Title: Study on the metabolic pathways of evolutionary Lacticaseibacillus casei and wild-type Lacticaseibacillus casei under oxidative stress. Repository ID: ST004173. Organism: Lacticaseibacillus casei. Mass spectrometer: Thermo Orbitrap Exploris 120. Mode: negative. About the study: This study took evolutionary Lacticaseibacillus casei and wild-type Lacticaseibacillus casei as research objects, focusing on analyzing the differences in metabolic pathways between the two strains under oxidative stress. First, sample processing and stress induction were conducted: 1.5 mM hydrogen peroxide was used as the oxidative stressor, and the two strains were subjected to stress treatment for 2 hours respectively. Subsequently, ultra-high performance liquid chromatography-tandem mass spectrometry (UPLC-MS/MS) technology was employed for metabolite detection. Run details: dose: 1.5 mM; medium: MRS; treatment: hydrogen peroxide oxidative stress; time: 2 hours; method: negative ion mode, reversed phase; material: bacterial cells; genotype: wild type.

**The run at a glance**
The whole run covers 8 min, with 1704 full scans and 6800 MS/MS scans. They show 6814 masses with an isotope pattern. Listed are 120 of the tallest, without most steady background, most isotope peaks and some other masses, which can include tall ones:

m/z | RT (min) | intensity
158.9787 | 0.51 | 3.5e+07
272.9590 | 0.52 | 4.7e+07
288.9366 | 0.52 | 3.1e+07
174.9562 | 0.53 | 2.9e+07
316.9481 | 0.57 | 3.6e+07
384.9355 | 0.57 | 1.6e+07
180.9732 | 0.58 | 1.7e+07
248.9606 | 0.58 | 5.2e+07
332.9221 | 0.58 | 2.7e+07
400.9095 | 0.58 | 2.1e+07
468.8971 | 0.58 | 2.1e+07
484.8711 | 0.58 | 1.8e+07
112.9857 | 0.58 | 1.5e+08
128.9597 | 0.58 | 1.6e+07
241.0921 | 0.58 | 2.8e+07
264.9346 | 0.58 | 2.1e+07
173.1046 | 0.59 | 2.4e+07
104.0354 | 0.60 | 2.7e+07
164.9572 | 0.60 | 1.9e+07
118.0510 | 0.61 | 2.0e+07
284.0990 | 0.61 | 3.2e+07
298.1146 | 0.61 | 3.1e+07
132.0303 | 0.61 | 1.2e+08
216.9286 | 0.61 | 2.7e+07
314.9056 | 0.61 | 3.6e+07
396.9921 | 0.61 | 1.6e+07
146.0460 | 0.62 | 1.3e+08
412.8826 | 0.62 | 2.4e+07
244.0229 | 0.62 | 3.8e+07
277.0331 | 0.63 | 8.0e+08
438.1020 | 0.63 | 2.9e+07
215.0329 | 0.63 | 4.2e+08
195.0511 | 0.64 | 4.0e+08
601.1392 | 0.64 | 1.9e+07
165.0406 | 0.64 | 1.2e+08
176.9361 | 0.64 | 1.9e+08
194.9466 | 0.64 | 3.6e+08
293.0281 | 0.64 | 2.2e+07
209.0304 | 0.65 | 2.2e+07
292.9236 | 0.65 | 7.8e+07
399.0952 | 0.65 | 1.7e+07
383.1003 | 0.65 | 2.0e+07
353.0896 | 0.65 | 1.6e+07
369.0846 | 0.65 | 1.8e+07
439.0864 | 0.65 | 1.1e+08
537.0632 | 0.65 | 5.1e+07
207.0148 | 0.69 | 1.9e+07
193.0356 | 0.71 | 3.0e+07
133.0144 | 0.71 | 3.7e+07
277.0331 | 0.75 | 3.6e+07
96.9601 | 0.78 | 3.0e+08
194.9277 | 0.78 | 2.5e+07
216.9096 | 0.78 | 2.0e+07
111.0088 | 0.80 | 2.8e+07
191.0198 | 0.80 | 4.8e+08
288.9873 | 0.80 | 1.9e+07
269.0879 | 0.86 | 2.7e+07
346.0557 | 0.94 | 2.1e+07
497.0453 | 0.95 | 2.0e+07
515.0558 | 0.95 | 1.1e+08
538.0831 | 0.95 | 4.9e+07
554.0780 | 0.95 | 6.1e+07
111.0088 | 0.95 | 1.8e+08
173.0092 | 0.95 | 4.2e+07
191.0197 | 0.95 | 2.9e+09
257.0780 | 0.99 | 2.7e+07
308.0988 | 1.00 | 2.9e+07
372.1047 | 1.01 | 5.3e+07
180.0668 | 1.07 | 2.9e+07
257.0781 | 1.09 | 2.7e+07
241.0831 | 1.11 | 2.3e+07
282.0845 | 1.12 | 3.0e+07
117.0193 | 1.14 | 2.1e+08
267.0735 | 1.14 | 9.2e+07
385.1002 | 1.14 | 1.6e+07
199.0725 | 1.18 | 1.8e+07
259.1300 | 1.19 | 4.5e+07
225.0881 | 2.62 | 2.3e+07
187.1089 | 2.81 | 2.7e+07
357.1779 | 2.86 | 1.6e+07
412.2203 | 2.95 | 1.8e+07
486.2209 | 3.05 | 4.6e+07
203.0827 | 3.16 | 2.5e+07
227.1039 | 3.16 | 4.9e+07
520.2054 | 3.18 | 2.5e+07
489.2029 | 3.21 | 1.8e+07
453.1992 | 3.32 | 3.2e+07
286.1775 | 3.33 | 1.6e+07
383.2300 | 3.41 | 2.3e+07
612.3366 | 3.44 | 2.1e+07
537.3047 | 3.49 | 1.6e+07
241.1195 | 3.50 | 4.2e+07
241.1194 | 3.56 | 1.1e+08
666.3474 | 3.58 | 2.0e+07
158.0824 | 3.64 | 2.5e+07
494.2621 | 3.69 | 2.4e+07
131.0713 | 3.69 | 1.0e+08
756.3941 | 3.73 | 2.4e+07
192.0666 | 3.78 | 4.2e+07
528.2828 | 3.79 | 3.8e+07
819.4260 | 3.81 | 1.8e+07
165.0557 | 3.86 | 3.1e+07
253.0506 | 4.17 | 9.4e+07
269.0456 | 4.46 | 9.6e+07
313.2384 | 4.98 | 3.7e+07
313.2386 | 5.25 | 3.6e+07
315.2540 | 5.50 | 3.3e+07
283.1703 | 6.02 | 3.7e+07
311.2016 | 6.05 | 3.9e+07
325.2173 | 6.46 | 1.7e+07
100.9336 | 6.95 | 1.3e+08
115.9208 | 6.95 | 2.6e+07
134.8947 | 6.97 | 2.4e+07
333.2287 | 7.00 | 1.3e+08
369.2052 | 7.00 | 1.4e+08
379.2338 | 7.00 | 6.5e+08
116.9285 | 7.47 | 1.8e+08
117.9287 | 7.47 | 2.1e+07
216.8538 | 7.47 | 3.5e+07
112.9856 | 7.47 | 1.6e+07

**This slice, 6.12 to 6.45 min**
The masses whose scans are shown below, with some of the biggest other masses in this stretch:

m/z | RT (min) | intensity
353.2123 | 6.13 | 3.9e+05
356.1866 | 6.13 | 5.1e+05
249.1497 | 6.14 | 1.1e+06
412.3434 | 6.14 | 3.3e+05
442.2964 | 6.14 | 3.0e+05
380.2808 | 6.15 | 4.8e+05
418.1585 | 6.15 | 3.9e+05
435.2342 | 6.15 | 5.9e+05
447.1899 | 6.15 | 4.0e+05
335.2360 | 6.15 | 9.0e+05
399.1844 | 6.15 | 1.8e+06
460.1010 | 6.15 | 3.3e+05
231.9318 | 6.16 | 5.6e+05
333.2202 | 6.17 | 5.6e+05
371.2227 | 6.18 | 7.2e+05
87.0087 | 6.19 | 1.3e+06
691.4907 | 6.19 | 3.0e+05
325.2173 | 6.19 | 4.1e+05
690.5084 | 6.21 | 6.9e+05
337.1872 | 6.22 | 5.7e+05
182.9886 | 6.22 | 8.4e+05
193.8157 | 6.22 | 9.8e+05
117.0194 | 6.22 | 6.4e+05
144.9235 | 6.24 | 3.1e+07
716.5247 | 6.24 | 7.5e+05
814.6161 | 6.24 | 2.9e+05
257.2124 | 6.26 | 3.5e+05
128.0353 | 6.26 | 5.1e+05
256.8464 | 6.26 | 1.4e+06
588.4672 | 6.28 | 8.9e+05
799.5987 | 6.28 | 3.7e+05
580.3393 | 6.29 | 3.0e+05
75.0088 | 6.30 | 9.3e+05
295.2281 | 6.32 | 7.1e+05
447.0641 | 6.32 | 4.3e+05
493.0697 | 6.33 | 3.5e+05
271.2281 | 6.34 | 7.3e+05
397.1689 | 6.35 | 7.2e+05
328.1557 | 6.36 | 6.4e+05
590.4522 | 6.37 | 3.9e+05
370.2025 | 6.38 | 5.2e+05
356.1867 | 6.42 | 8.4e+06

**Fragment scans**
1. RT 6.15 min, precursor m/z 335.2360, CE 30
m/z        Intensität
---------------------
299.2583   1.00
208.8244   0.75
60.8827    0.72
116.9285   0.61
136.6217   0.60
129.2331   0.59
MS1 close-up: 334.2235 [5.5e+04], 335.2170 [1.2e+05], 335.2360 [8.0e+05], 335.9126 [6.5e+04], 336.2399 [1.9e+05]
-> Losses from the precursor: HCl to 299.2583. Ion C18H36ClO3-, likely [M+Cl]- of C18H36O3; structure open. Some main peaks are unassigned, so the spectrum may be mixed.

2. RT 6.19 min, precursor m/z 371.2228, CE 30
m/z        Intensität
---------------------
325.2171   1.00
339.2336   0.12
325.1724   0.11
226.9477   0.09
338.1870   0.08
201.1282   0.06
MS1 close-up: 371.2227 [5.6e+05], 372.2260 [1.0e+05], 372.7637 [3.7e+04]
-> Assigned ions: 325.2171 C22H29O2-, 201.1282 C14H17O-. Ion formula C23H31O4-; adduct and structure open. (p = 1.00)

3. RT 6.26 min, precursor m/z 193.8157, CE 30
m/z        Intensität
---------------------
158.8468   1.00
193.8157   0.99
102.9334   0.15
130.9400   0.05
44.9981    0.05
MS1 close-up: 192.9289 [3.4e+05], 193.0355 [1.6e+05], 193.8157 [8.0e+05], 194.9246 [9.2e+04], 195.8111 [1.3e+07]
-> Reads as inorganic or metal-containing ion. (p = 0.80)

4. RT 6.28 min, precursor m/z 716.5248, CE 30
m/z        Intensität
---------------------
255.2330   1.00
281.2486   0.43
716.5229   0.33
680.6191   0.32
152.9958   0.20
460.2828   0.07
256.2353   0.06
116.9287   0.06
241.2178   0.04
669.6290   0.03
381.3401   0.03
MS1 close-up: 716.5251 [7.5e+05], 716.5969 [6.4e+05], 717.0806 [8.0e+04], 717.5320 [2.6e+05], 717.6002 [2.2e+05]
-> Fragments: 281.2486 C18H33O2-, 255.2330 C16H31O2-, 152.9958 C3H6O5P-. Ion C39H75NO8P-, likely [M-H]- of C39H76NO8P; structure open. (p = 0.98). Class: Glycerophospholipids.
Possible structures for C39H76NO8P [M-H]- (probability): LNAPE 16:0/N-18:1, CCCCCCCCC=CCCCCCCCC(=O)NCCOP(=O)(O)OCC(O)COC(=O)CCCCCCCCCCCCCCC 0.24; CCCCCCC=CCCCCCCCCCC(=O)OCC(O)COP(=O)(O)OCCNC(=O)CCCCCCCCCCCCCCC 0.03; something else 0.73

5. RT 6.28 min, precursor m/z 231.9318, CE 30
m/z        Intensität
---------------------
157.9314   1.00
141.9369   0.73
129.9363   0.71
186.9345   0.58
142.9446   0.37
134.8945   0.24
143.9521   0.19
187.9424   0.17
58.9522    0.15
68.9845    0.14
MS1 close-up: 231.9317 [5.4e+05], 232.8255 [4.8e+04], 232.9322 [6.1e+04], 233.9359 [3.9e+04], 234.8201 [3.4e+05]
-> Reads as inorganic or metal-containing ion. (p = 0.80)

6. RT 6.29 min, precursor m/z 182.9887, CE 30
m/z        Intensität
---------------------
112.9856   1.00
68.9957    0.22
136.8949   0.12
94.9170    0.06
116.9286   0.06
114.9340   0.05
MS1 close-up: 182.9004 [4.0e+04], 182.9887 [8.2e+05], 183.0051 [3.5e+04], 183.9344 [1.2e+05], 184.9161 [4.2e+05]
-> Reads as inorganic or metal-containing ion. (p = 0.80)

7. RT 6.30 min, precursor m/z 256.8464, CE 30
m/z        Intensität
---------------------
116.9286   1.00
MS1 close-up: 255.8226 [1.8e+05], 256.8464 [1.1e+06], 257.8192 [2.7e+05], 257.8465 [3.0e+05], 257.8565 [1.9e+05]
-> Reads as inorganic or metal-containing ion. (p = 0.80)

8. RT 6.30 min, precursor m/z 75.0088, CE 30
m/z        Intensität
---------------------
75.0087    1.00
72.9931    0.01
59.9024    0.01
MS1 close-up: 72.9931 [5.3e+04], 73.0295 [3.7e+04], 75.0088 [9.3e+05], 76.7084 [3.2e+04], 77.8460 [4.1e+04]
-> Ion formula C2H3O3-; adduct and structure open. This scan alone may not settle the call.

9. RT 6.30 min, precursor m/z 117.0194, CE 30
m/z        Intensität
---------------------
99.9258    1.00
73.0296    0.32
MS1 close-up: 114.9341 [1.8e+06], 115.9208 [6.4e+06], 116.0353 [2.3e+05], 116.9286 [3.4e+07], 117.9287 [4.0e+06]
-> Losses from the precursor: CO2 to 73.0296. Ion formula C4H5O4-; adduct and structure open. The spectrum may be mixed.

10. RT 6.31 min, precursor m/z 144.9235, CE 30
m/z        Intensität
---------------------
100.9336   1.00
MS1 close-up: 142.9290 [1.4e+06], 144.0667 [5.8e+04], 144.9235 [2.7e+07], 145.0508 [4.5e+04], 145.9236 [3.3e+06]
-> Reads as inorganic or metal-containing ion. This scan alone may not settle the call. (p = 0.78)

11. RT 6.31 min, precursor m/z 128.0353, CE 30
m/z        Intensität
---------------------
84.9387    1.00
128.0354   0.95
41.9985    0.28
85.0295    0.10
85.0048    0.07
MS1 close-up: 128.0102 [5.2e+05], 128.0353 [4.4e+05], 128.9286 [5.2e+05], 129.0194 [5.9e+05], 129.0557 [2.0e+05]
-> Assigned ions: 85.0295 C4H5O2-, 41.9985 CNO-. Ion formula C5H6NO3-; adduct and structure open. The spectrum may be mixed.

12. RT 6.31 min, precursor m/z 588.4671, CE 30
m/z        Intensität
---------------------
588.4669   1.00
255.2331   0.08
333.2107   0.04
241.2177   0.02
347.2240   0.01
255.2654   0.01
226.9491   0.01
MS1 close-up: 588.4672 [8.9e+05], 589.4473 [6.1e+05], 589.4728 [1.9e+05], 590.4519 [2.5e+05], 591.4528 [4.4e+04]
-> Fragments: 333.2107 C17H33O4S-, 255.2331 C16H31O2-, 241.2177 C15H29O2-. Tentative composition C33H66NO5S-. (p = 0.54).
Possible structures for C33H67NO5S [M-H]- (probability): 2-(hexadecanoylamino)-3-hydroxyheptadecane-1-sulfonic acid, CCCCCCCCCCCCCCCC(=O)NC(CS(=O)(=O)O)C(O)CCCCCCCCCCCCCC 0.21; something else 0.79

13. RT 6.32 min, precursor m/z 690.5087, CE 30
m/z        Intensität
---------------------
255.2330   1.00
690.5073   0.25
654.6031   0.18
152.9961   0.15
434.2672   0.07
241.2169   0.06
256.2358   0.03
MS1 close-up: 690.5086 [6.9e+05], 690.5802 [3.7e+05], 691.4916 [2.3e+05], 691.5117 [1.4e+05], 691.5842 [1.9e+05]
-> Fragment formulas: 434.2672 C21H41NO6P-, 255.2330 C16H31O2-, 241.2169 C15H29O2-, 152.9961 C3H6O5P-. Ion formula C37H73NO8P-; adduct and structure open. (p = 1.00) Class: Glycerophospholipids.

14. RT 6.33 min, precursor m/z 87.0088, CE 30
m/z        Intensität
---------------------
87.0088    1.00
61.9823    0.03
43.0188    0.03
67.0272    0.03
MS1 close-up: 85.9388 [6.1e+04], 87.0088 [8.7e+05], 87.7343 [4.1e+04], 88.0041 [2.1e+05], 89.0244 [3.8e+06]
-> Losses from the precursor: CO2 to 43.0188. Tentative composition C3H3O3-.

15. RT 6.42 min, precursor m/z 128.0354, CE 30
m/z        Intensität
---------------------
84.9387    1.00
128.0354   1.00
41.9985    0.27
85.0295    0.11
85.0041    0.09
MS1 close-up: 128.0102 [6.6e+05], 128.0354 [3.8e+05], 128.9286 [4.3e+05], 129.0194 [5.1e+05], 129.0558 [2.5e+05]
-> Assigned product ions: 85.0295 C4H5O2-, 41.9985 CNO-. Ion formula C5H6NO3-; adduct and structure open. The spectrum may be mixed.

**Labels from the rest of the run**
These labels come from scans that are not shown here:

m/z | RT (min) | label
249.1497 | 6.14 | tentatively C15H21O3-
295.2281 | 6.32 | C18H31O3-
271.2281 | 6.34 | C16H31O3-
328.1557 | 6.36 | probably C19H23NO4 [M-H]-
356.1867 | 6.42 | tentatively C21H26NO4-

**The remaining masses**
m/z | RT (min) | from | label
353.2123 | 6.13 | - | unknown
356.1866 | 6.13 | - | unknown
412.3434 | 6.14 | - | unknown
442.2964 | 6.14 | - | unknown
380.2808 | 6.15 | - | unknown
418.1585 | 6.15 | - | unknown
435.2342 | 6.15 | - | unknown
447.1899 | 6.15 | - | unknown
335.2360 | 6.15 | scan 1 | probably C18H36O3 [M+Cl]- (the spectrum may be mixed)
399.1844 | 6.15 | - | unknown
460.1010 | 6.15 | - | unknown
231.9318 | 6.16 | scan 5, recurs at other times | probably an inorganic or metal-containing ion (perhaps background, or a peak's tail)
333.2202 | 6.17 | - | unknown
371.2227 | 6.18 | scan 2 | C23H31O4-
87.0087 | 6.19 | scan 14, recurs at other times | tentatively C3H3O3- (perhaps background, or a peak's tail)
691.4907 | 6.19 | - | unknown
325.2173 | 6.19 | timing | probably an in-source fragment of the molecule that gives 371.2227 (C23H31O4-)
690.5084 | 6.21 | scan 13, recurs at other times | C37H73NO8P- (perhaps background, or a peak's tail)
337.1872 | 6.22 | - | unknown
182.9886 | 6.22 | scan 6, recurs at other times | probably an inorganic or metal-containing ion (perhaps background, or a peak's tail)
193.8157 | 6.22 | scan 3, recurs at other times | probably an inorganic or metal-containing ion (perhaps background, or a peak's tail)
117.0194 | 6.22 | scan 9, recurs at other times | probably C4H5O4- (the spectrum may be mixed) (perhaps background, or a peak's tail)
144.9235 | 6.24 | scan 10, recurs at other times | probably an inorganic or metal-containing ion (perhaps background, or a peak's tail)
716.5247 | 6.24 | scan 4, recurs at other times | probably C39H76NO8P [M-H]- (perhaps background, or a peak's tail)
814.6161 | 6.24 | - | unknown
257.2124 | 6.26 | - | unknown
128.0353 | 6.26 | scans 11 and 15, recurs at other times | probably C5H6NO3- (the spectrum may be mixed) (perhaps background, or a peak's tail)
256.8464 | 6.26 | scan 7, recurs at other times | probably an inorganic or metal-containing ion (perhaps background, or a peak's tail)
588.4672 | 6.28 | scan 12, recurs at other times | tentatively C33H66NO5S- (perhaps background, or a peak's tail)
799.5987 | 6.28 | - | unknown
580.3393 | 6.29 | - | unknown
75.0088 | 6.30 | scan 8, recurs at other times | probably C2H3O3- (perhaps background, or a peak's tail)
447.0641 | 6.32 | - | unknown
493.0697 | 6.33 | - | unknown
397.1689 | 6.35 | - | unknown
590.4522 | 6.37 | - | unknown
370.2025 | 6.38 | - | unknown